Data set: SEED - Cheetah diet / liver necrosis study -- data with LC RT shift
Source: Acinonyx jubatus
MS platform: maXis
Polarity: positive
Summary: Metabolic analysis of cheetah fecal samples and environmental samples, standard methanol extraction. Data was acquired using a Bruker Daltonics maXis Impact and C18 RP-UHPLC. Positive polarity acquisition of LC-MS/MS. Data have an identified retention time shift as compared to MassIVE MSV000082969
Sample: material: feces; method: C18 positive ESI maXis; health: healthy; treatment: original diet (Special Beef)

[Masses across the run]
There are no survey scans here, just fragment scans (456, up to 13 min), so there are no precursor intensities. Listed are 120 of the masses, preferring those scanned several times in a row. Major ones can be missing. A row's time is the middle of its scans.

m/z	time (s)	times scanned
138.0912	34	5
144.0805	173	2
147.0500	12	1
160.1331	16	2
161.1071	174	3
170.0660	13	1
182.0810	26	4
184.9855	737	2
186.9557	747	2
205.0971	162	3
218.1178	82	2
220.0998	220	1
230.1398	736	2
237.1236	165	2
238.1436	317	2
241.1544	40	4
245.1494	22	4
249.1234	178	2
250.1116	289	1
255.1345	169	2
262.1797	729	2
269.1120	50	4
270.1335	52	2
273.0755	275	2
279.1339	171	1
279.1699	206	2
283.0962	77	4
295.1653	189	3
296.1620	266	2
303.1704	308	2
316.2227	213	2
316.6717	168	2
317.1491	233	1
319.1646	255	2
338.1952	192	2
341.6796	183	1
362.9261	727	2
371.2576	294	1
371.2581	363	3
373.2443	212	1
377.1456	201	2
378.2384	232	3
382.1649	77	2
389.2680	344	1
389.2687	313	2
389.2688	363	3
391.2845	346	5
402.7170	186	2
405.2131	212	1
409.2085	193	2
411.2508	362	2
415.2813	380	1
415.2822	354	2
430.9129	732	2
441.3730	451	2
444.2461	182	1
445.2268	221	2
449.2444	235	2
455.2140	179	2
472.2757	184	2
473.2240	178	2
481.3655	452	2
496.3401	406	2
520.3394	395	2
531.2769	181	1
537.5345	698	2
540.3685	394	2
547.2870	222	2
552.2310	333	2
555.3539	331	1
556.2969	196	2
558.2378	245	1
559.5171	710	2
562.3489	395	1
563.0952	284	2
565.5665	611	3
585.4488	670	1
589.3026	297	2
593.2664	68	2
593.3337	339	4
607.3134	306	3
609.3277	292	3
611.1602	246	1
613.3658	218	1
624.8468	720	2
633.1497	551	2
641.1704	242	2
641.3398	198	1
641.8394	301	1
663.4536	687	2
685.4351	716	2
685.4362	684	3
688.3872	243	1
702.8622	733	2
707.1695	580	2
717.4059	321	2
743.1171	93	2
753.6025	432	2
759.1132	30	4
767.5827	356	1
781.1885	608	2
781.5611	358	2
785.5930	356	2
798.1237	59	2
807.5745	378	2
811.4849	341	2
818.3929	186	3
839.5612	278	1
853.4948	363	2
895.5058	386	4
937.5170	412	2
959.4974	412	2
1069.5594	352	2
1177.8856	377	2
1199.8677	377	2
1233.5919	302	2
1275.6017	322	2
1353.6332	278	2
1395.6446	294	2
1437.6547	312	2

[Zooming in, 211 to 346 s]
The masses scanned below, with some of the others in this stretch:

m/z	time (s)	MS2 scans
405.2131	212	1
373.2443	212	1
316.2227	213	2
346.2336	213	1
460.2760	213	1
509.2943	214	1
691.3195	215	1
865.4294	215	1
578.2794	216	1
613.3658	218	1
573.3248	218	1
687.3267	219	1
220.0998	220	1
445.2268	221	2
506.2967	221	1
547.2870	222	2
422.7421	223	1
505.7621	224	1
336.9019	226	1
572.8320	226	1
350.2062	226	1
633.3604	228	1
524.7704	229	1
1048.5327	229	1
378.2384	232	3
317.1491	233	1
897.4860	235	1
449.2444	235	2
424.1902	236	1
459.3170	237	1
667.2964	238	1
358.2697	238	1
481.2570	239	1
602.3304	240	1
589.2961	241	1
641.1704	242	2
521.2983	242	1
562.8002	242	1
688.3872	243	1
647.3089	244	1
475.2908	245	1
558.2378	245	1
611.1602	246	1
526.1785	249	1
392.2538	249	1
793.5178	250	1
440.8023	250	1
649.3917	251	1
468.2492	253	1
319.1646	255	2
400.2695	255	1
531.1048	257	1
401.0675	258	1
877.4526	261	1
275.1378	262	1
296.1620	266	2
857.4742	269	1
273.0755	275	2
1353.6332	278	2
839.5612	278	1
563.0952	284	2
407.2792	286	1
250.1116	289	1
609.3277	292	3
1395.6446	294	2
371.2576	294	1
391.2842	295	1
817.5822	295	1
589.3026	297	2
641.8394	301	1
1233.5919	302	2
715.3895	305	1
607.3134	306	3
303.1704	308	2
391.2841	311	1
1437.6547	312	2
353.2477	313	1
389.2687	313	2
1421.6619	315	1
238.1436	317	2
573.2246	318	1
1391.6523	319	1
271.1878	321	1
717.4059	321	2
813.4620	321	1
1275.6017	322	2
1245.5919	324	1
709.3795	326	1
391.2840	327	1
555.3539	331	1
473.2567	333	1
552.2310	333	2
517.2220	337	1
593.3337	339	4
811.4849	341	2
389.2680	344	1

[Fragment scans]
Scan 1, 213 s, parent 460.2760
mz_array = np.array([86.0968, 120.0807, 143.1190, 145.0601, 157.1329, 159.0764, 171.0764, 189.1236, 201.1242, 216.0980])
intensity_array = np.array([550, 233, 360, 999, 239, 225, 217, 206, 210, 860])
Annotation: Likely formula C20H37N5O7 ([M+H]+, ion C20H38N5O7+). A better scan would help confirm this. Estimated probability 0.89.

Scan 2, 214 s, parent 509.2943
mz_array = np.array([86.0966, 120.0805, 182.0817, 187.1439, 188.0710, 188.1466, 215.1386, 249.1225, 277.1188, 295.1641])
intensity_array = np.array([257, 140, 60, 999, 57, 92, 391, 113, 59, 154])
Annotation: Peaks explained: 295.1641 C15H23N2O4+, 215.1386 C10H19N2O3+, 187.1439 C9H19N2O2+, 86.0966 C5H12N+. Likely formula C25H40N4O7 ([M+H]+, ion C25H41N4O7+). Estimated probability 0.88.

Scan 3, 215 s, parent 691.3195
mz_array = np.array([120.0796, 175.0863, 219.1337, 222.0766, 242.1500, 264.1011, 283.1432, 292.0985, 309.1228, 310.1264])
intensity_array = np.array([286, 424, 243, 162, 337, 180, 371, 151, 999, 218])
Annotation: Tentative composition C33H47N4O12+. A better scan would help confirm this. Estimated probability 0.68.

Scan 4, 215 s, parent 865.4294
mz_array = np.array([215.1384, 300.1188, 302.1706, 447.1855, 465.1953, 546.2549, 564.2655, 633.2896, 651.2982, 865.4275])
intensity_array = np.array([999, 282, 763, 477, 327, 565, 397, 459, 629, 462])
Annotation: Peaks explained: 651.2982 C29H43N6O11+, 633.2896 C33H45O12+, 302.1706 C13H24N3O5+, 215.1384 C10H19N2O3+. Tentative composition C39H61N8O14+. Estimated probability 0.69.

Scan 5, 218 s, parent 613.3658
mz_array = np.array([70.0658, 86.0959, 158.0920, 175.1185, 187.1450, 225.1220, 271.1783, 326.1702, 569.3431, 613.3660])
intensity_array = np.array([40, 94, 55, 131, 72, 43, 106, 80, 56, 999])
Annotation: Peaks explained: 326.1702 C15H24N3O5+, 175.1185 C6H15N4O2+, 158.0920 C6H12N3O2+, 86.0959 C5H12N+, 70.0658 C4H8N+. Likely formula C27H48N8O8 ([M+H]+, ion C27H49N8O8+). Estimated probability 0.89. Likely class: Polypeptides.

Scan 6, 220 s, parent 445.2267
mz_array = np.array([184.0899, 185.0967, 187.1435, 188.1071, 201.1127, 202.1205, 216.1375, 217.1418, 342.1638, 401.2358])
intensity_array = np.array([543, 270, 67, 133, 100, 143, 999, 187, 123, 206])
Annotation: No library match. Tentative formulas, best first: C23H33N4O3S+ 0.23. Neutral losses: CO2 to 401.2358.

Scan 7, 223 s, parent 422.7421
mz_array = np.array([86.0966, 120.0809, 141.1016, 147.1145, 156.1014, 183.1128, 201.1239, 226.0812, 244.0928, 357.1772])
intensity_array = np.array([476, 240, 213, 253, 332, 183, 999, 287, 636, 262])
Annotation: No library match. No formula scored well. Low-mass fragments fit 156.1014 C8H14NO2+, 141.1016 C7H13N2O+, 120.0809 C8H10N+, 86.0966 C5H12N+.

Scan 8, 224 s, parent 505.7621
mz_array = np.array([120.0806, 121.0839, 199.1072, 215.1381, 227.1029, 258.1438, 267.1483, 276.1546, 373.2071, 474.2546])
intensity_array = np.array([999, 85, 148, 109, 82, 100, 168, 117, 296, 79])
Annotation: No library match. No formula scored well. Low-mass fragments fit 120.0806 C8H10N+.

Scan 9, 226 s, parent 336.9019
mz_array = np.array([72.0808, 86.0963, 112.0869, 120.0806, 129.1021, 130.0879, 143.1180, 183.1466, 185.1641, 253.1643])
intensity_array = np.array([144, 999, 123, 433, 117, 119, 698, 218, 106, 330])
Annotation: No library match. No formula scored well. Low-mass fragments fit 129.1021 C6H13N2O+, 120.0806 C8H10N+, 112.0869 C5H10N3+, 86.0963 C5H12N+, 72.0808 C4H10N+.

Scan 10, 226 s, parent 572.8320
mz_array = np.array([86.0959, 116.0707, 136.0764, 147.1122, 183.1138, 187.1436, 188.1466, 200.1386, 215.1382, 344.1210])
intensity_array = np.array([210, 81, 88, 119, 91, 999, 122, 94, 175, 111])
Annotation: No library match. No formula scored well. Low-mass fragments fit 147.1122 C6H15N2O2+, 116.0707 C5H10NO2+, 86.0959 C5H12N+.

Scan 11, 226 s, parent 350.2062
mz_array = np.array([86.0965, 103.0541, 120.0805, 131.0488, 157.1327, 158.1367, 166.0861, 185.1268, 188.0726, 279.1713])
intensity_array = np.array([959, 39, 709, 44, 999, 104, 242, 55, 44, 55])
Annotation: Fragment formulas: 157.1327 C8H17N2O+, 86.0965 C5H12N+. [M+H]+ of C18H27N3O4; probably Ile-Ala-Phe, CCC(C)C(N)C(=O)NC(C)C(=O)NC(Cc1ccccc1)C(=O)O or a near isomer. Estimated probability 0.70. Likely class: Polypeptides.

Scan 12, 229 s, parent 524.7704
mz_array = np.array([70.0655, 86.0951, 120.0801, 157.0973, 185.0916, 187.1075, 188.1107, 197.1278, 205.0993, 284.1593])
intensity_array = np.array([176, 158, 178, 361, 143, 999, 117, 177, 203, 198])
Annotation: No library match. No formula scored well. Low-mass fragments fit 157.0973 C7H13N2O2+, 70.0655 C4H8N+.

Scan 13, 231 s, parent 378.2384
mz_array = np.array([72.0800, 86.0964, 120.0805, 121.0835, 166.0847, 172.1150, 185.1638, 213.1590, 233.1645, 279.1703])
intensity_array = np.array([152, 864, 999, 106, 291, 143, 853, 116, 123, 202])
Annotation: Fragment formulas: 185.1638 C10H21N2O+, 120.0805 C8H10N+, 86.0964 C5H12N+. Likely formula C20H31N3O4 ([M+H]+, ion C20H32N3O4+). Estimated probability 0.98. Likely class: Polypeptides.
Chance of each structure for C20H31N3O4 [M+H]+: Val-Leu-Phe, CC(C)CC(NC(=O)C(N)C(C)C)C(=O)NC(Cc1ccccc1)C(=O)O (0.19); Val-Ile-Phe, CCC(C)C(NC(=O)C(N)C(C)C)C(=O)NC(Cc1ccccc1)C(=O)O (0.08); not listed (0.73)

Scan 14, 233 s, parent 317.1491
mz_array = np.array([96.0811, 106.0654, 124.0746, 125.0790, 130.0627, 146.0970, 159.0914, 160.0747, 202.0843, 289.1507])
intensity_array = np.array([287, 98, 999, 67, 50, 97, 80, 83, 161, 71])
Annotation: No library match. No formula scored well. Low-mass fragments fit 159.0914 C10H11N2+, 106.0654 C7H8N+, 96.0811 C6H10N+.

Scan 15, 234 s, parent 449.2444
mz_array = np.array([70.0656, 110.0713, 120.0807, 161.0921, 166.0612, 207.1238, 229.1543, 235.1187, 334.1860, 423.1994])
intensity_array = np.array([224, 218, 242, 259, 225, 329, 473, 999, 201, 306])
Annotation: Probably not a sample metabolite as such: magnesium adduct ion, MgC17H37N4O8+. Estimated probability 0.81.

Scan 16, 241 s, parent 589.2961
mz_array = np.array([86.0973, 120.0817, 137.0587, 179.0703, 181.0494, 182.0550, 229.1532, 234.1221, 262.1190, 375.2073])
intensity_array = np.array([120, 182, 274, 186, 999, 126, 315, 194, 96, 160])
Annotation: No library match. No formula scored well.

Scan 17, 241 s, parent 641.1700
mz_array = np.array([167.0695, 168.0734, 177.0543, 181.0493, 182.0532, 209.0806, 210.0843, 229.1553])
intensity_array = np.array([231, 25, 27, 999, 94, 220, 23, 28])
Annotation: Assigned product ions: 209.0806 C11H13O4+, 181.0493 C9H9O4+, 167.0695 C9H11O3+. Tentative composition C28H33O17+. Estimated probability 0.67.

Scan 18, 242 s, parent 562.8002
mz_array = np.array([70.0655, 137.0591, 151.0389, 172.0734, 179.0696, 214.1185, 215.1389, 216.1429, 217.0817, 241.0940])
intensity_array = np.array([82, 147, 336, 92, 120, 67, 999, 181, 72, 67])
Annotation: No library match. No formula scored well. Low-mass fragments fit 70.0655 C4H8N+.

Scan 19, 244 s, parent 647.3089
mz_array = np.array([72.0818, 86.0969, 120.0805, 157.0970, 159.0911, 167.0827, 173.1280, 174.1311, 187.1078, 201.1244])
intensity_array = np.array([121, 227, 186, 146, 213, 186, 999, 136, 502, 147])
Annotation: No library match. No formula scored well. Low-mass fragments fit 173.1280 C8H17N2O2+, 159.0911 C10H11N2+, 157.0970 C7H13N2O2+, 120.0805 C8H10N+.

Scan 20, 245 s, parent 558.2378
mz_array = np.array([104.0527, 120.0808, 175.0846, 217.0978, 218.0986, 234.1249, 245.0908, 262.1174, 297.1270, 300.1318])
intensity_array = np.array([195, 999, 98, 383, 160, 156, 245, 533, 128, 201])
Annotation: [M+H]+ of C27H35N5O6S; probably CSCCC(NC(=O)C(CC(N)=O)NC(=O)C(N)Cc1ccccc1)C(=O)NC(Cc1ccccc1)C(=O)O or a near isomer. Estimated probability 0.74.

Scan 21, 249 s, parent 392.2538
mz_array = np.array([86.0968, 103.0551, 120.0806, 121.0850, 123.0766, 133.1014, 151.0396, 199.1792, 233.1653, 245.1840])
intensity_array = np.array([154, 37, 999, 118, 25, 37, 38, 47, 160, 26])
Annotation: Fragments: 233.1653 C14H21N2O+, 120.0806 C8H10N+. Tentatively Phe-Leu-Ile, CCC(C)C(NC(=O)C(CC(C)C)NC(=O)C(N)Cc1ccccc1)C(=O)O or a related isomer (C21H33N3O4, [M+H]+). Estimated probability 0.52. Likely class: Polypeptides.

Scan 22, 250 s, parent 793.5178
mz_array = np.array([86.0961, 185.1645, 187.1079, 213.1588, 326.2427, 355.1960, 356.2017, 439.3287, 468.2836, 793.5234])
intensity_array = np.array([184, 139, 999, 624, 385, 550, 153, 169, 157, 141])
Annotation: Assigned product ions: 355.1960 C15H31O9+, 326.2427 C17H32N3O3+, 213.1588 C11H21N2O2+, 187.1079 C8H15N2O3+, 185.1645 C10H21N2O+, 86.0961 C5H12N+. Tentative composition C39H69N8O9+. Estimated probability 0.69.

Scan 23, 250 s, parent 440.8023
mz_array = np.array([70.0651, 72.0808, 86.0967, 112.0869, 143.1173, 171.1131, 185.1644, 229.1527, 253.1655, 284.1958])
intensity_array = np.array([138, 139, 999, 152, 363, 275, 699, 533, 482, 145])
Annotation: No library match. No formula scored well. Low-mass fragments fit 171.1131 C8H15N2O2+, 143.1173 C7H15N2O+, 112.0869 C5H10N3+, 86.0967 C5H12N+, 72.0808 C4H10N+.

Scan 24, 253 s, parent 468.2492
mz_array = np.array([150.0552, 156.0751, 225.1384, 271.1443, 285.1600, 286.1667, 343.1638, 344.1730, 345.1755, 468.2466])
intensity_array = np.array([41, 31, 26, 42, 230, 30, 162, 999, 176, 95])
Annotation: Tentative composition C26H34N3O5+. A better scan would help confirm this. Estimated probability 0.76.

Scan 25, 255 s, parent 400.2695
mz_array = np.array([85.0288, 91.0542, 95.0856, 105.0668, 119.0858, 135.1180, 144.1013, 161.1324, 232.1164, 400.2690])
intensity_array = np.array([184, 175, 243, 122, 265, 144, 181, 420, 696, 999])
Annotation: Assigned product ions: 161.1324 C12H17+, 119.0858 C9H11+, 95.0856 C7H11+, 85.0288 C4H5O2+. Composition C21H38NO6+; not identified further. Estimated probability 0.98. Likely class: Fatty Acyls.

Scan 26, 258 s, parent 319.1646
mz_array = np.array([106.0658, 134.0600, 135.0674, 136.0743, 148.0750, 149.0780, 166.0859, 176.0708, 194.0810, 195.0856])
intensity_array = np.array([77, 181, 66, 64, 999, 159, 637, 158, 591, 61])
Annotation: Fragment formulas: 194.0810 C10H12NO3+, 176.0708 C10H10NO2+, 166.0859 C9H12NO2+, 148.0750 C9H10NO+, 134.0600 C8H8NO+, 106.0658 C7H8N+. Likely formula C17H22N2O4 ([M+H]+, ion C17H23N2O4+). Estimated probability 0.87.

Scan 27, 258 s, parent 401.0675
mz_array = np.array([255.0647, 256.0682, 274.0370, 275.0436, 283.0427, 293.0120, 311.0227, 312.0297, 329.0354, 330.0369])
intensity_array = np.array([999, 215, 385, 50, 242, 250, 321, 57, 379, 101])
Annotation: Reads as siloxane background ion. A better scan would help confirm this. Estimated probability 0.93.

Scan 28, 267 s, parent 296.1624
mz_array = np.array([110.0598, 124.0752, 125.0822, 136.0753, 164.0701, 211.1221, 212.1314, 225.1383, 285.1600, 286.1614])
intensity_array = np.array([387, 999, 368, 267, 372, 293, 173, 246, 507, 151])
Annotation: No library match. No formula scored well. Low-mass fragments fit 136.0753 C8H10NO+, 125.0822 C5H9N4+, 124.0752 C7H10NO+, 110.0598 C6H8NO+.

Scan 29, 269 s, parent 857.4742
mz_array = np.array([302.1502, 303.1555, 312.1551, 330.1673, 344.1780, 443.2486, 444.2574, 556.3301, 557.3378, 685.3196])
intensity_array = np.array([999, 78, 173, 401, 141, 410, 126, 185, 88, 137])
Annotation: Assigned product ions: 556.3301 C21H46N7O10+, 330.1673 C15H20N7O2+, 312.1551 C14H22N3O5+, 302.1502 C16H20N3O3+. Tentative composition C42H65N8O11+. Estimated probability 0.65.

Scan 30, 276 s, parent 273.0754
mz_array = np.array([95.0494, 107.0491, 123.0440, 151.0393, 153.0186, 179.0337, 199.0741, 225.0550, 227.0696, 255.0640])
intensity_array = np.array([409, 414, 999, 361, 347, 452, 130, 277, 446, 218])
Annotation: Fragment formulas: 227.0696 C14H11O3+, 179.0337 C9H7O4+, 151.0393 C8H7O3+, 123.0440 C7H7O2+, 107.0491 C7H7O+, 95.0494 C6H7O+. [M+H]+ of C15H12O5; best candidate, uncertain: BIDD:ER0071, O=C1c2c(O)cc(O)cc2OCC1c1ccc(O)cc1. Estimated probability 0.51.
Chance of each structure for C15H12O5 [M+H]+: BIDD:ER0071, O=C1c2c(O)cc(O)cc2OCC1c1ccc(O)cc1 (0.51); 6-Hydroxydihydrodaidzein, O=C1c2cc(O)c(O)cc2OCC1c1ccc(O)cc1 (0.18); 8-Hydroxydihydrodaidzein, O=C1c2ccc(O)c(O)c2OCC1c1ccc(O)cc1 (0.05); 7,8-dihydroxy-3-(4-hydroxyphenyl)-3,4-dihydrochromen-2-one, O=C1Oc2c(ccc(O)c2O)CC1c1ccc(O)cc1 (0.04); not listed (0.22)

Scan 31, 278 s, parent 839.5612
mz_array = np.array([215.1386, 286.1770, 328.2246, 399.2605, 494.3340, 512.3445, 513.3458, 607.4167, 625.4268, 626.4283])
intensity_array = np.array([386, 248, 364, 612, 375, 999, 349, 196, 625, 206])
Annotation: Tentative composition C48H80NaO10+. A better scan would help confirm this.

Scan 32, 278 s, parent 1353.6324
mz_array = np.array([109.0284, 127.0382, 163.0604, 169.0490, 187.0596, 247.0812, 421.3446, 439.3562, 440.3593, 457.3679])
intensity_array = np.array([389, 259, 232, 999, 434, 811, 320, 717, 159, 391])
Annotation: Assigned product ions: 439.3562 C30H47O2+, 247.0812 C10H15O7+, 169.0490 C8H9O4+. Likely formula C63H100O31 ([M+H]+, ion C63H101O31+). Estimated probability 0.89. Likely class: Organooxygen compounds.
Chance of each structure for C63H100O31 [M+H]+: CC(=O)OCC1OC(OC2C(O)COC(OC3C(O)C(C)(C)CC4C5=CCC6C7(C)CCC(OC8OC(C(=O)O)C(O)C(O)C8OC8OC(CO)C(O)C(O)C8OC8OC(CO)C(O)C(O)C8O)C(C)(CO)C7CCC6(C)C5(C)CCC43C)C2O)C(O)C(O)C1OC(C)=O (in silico) (0.07); CC(=O)OCC1OC(OC2C(O)COC(OC3C(O)C(C)(C)CC4C5=CCC6C7(C)CCC(OC8OC(C(=O)O)C(O)C(O)C8OC8OC(CO)C(O)C(O)C8OC8OC(CO)C(O)C(O)C8O)C(C)(CO)C7CCC6(C)C5(C)CCC43C)C2O)C(O)C(OC(C)=O)C1O (in silico) (0.05); not listed (0.88)

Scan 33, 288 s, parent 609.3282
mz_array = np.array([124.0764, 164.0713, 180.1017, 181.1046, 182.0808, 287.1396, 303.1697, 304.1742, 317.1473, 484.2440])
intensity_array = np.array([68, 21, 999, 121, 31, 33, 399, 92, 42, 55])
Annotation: Assigned product ions: 303.1697 C17H23N2O3+, 180.1017 C10H14NO2+. Likely formula C33H44N4O7 ([M+H]+, ion C33H45N4O7+). Estimated probability 0.87. Likely class: Tetrapyrroles and derivatives.

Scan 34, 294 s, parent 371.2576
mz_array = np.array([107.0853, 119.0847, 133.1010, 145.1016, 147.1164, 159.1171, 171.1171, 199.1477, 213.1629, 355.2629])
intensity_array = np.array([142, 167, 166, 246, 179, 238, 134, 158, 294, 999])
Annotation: Composition C24H35O3+; not identified further. Estimated probability 1.00. Likely class: Steroids and steroid derivatives.

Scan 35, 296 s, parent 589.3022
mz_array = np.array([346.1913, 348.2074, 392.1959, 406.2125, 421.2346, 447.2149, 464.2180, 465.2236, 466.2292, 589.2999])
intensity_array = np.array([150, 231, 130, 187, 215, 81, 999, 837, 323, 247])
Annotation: Assigned product ions: 464.2180 C26H30N3O5+, 406.2125 C24H28N3O3+, 348.2074 C22H26N3O+, 346.1913 C22H24N3O+. Likely formula C33H40N4O6 ([M+H]+, ion C33H41N4O6+). Estimated probability 0.87.
Chance of each structure for C33H40N4O6 [M+H]+: CC=C1C(=CC2=NC(=Cc3[nH]c(CC4NC(=O)C(CC)=C4C)c(C)c3CCC(=O)O)C(CCC(=O)O)=C2C)NC(=O)C1C (in silico) (0.13); not listed (0.87)

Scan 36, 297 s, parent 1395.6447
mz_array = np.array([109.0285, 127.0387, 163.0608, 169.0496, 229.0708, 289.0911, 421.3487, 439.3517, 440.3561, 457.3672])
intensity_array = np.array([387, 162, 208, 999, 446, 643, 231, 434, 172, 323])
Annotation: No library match. No formula scored well. Low-mass fragments fit 169.0496 C8H9O4+, 127.0387 C6H7O3+, 109.0285 C6H5O2+.

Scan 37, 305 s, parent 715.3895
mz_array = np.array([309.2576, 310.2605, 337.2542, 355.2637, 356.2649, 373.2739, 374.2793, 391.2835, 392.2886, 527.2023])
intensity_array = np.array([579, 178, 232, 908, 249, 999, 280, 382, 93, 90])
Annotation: Assigned ions: 373.2739 C24H37O3+, 355.2637 C24H35O2+, 309.2576 C23H33+. Likely formula C36H58O14 ([M+H]+, ion C36H59O14+). Estimated probability 0.80. Likely class: Steroids and steroid derivatives.
Chance of each structure for C36H58O14 [M+H]+: CC(CCC(=O)OC1OC(CO)C(O)C(O)C1O)C1CCC2C3CCC4CC(OC5OC(CO)C(O)C(O)C5O)CCC4(C)C3CC(=O)C12C (in silico) (0.11); CC(CCC(=O)O)C1CCC2C3CCC4CC(OC5OC(CO)C(OC6OC(CO)C(O)C(O)C6O)C(O)C5O)CCC4(C)C3CC(=O)C12C (in silico) (0.09); not listed (0.80)

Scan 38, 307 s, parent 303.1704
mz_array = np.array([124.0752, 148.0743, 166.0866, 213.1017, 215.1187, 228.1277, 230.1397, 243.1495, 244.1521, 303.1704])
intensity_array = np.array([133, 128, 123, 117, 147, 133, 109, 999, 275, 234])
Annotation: Peaks explained: 243.1495 C15H19N2O+, 215.1187 C13H15N2O+, 124.0752 C7H10NO+. Tentatively CCC1=C(C)C(=O)NC1=Cc1[nH]c(C)c(CCC(=O)O)c1C or a related isomer (C17H22N2O3, [M+H]+). Estimated probability 0.51. Likely class: Tetrapyrroles and derivatives.
Chance of each structure for C17H22N2O3 [M+H]+: CCC1=C(C)C(=O)NC1=Cc1[nH]c(C)c(CCC(=O)O)c1C (0.20); CCC1=C(CC)C(=Cc2[nH]cc(CCC(=O)O)c2C)NC1=O (0.04); CCC1=C(C)C(=O)NC1=Cc1cc(C)c(CCCC(=O)O)[nH]1 (0.03); not listed (0.73)

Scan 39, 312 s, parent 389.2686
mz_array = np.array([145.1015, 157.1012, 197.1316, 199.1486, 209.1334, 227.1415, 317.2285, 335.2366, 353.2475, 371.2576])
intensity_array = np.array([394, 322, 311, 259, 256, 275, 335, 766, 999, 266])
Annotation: [M+H-H2O]+ of C24H38O5, probably 7-Ketodeoxycholic acid, CC(CCC(=O)O)C1CCC2C3C(=O)CC4CC(O)CCC4(C)C3CC(O)C12C. Estimated probability 0.74. Likely class: Steroids and steroid derivatives.
Chance of each structure: 7-Ketodeoxycholic acid, CC(CCC(=O)O)C1CCC2C3C(=O)CC4CC(O)CCC4(C)C3CC(O)C12C as [M+H-H2O]+ (0.74); 9(11),(5beta)-Cholenic acid-3alpha-ol-12-one, CC(CCC(=O)O)C1CCC2C3CCC4CC(O)CCC4(C)C3=CC(=O)C12C as [M+H]+ (0.04); not listed (0.22)

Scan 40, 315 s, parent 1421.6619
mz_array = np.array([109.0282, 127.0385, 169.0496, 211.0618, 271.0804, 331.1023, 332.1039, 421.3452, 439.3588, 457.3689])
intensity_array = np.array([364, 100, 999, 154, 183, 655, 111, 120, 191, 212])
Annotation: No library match. No formula scored well. Low-mass fragments fit 169.0496 C8H9O4+, 127.0385 C6H7O3+, 109.0282 C6H5O2+.

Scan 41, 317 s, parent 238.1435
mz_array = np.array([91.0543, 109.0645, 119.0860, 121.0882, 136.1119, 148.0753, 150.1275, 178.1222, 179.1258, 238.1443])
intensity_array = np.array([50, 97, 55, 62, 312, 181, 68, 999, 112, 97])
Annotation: Assigned product ions: 178.1222 C11H16NO+, 150.1275 C10H16N+, 148.0753 C9H10NO+, 136.1119 C9H14N+, 119.0860 C9H11+, 109.0645 C7H9O+. Likely formula C13H19NO3 ([M+H]+, ion C13H20NO3+). Estimated probability 0.87.

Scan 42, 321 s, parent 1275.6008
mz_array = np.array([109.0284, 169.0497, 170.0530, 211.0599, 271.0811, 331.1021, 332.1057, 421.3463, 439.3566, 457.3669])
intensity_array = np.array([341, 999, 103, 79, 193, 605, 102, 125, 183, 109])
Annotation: [M+H]+ of C61H94O28; probably Soyasaponin Af, CC(=O)OCC1OC(OC2C(O)COC(OC3C(O)C(C)(C)CC4C5=CCC6C7(C)CCC(OC8OC(C(=O)O)C(O)C(O)C8OC8OC(CO)C(O)C(O)C8O)C(C)(CO)C7CCC6(C)C5(C)CCC43C)C2O)C(OC(C)=O)C(OC(C)=O)C1OC(C)=O or a near isomer. Estimated probability 0.78.

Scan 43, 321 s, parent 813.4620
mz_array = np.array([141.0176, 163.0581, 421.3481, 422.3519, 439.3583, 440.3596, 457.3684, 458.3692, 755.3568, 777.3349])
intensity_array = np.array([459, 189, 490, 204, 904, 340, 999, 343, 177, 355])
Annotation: Tentative composition C42H69O15+. A better scan would help confirm this.

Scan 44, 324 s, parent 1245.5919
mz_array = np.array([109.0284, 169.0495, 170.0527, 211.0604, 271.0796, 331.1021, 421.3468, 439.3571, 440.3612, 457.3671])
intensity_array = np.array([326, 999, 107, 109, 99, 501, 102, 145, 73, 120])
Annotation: Assigned ions: 457.3671 C30H49O3+, 439.3571 C30H47O2+, 331.1021 C14H19O9+, 211.0604 C10H11O5+, 169.0495 C8H9O4+, 109.0284 C6H5O2+. Tentatively Soyasaponin Ah, CC(=O)OCC1OC(OC2C(O)COC(OC3C(O)C(C)(C)CC4C5=CCC6C7(C)CCC(OC8OC(C(=O)O)C(O)C(O)C8OC8OCC(O)C(O)C8O)C(C)(CO)C7CCC6(C)C5(C)CCC43C)C2O)C(OC(C)=O)C(OC(C)=O)C1OC(C)=O or a related isomer (C60H92O27, [M+H]+). Estimated probability 0.69. Likely class: Prenol lipids.

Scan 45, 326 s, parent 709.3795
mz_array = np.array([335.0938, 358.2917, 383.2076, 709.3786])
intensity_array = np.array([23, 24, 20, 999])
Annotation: Tentative composition C35H58NaO13+. Another ion of the same compound would help confirm this.

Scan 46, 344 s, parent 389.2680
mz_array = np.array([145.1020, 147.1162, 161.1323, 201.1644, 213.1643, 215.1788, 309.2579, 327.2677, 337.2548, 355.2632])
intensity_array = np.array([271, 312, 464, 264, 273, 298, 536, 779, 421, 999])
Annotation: Fragments: 327.2677 C23H35O+, 309.2579 C23H33+, 215.1788 C16H23+, 213.1643 C16H21+, 161.1323 C12H17+, 147.1162 C11H15+. Level 3: related to the [M+H-H2O]+ ion of 6a,12a-Dihydroxylithocholic acid, CC(CCC(=O)O)C1CCC2C3CC(O)C4CC(O)CCC4(C)C3CC(O)C12C, with -H2 (-2.0157 Da). Ion formula C24H37O4+. Treat the relationship as a lead only.

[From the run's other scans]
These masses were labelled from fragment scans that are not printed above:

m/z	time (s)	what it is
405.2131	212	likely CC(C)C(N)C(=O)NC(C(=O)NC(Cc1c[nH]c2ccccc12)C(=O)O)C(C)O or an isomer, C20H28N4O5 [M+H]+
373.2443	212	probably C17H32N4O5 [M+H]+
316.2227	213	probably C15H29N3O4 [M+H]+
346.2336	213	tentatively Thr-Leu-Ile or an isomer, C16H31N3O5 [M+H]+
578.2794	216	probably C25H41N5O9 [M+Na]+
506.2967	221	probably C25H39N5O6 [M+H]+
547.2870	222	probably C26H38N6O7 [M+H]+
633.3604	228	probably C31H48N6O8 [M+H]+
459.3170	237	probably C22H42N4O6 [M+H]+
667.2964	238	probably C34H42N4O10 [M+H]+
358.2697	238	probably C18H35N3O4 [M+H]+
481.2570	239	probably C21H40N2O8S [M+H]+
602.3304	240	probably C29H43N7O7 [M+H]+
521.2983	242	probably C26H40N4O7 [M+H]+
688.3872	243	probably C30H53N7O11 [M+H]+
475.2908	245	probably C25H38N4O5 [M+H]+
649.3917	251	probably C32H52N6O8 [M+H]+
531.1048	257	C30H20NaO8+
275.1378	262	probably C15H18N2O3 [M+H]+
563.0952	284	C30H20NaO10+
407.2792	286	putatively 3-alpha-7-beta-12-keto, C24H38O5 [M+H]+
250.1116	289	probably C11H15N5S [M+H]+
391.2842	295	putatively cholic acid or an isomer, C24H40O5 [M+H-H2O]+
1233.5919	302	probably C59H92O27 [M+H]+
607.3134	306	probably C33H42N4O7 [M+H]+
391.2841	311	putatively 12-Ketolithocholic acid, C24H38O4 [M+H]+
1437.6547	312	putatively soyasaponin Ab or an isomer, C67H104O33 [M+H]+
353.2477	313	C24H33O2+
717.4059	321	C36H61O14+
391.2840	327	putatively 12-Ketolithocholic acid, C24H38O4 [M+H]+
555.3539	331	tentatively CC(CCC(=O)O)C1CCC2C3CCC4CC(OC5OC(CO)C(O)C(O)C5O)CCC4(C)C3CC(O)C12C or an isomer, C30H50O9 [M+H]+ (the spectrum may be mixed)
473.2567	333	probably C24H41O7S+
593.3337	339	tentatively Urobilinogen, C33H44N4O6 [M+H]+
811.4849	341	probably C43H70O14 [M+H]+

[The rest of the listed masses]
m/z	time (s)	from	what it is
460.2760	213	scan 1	probably C20H37N5O7 [M+H]+
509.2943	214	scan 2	probably C25H40N4O7 [M+H]+
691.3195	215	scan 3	tentatively C33H47N4O12+
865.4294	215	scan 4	tentatively C39H61N8O14+
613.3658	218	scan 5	probably C27H48N8O8 [M+H]+
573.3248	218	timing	probably [M+NH4]+ of the molecule that gives 578.2794 (C25H41N5O9)
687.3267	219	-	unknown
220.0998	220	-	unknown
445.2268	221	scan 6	unknown
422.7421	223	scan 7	unknown
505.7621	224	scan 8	unknown
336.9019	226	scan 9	unknown
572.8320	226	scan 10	unknown
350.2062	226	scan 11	likely Ile-Ala-Phe or an isomer, C18H27N3O4 [M+H]+
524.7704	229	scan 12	unknown
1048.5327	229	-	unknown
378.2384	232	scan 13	probably C20H31N3O4 [M+H]+
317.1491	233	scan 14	unknown
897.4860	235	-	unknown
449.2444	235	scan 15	probably a magnesium adduct ion
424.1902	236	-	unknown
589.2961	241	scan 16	unknown
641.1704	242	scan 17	tentatively C28H33O17+
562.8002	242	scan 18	unknown
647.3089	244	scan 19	unknown
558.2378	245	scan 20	likely CSCCC(NC(=O)C(CC(N)=O)NC(=O)C(N)Cc1ccccc1)C(=O)NC(Cc1ccccc1)C(=O)O or an isomer, C27H35N5O6S [M+H]+
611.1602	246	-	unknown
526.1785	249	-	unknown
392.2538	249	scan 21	tentatively Phe-Leu-Ile or an isomer, C21H33N3O4 [M+H]+
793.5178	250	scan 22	tentatively C39H69N8O9+
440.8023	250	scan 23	unknown
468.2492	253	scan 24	tentatively C26H34N3O5+
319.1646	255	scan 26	probably C17H22N2O4 [M+H]+
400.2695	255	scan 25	C21H38NO6+
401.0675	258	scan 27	probably a siloxane background ion
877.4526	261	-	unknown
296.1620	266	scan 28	unknown
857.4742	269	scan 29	tentatively C42H65N8O11+
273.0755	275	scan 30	tentatively BIDD:ER0071, C15H12O5 [M+H]+
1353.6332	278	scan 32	probably C63H100O31 [M+H]+
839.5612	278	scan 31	tentatively C48H80NaO10+
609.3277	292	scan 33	probably C33H44N4O7 [M+H]+
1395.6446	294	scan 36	unknown
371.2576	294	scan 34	C24H35O3+
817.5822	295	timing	probably [2M+H]+ of the molecule that gives 391.2842 (putatively cholic acid or an isomer)
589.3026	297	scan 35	probably C33H40N4O6 [M+H]+
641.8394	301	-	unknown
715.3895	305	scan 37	probably C36H58O14 [M+H]+
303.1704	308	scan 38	tentatively CCC1=C(C)C(=O)NC1=Cc1[nH]c(C)c(CCC(=O)O)c1C or an isomer, C17H22N2O3 [M+H]+
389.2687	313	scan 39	likely 7-Ketodeoxycholic acid, C24H38O5 [M+H-H2O]+
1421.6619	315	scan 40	unknown
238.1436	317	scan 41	probably C13H19NO3 [M+H]+
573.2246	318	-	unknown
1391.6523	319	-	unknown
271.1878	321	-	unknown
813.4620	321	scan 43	tentatively C42H69O15+
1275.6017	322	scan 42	likely Soyasaponin Af or an isomer, C61H94O28 [M+H]+
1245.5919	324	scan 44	tentatively Soyasaponin Ah or an isomer, C60H92O27 [M+H]+
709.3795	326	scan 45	tentatively C35H58NaO13+
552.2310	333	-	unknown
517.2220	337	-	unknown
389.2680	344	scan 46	C24H37O4+

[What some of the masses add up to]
- At 216 s, 2 masses probably come from one molecule, C25H41N5O9: 578.2794 [M+Na]+ and 573.3248 [M+NH4]+.
- At 295 s, 2 masses probably come from one molecule, putatively cholic acid or an isomer (C24H40O5): 391.2842 [M+H-H2O]+ and 817.5822 [2M+H]+.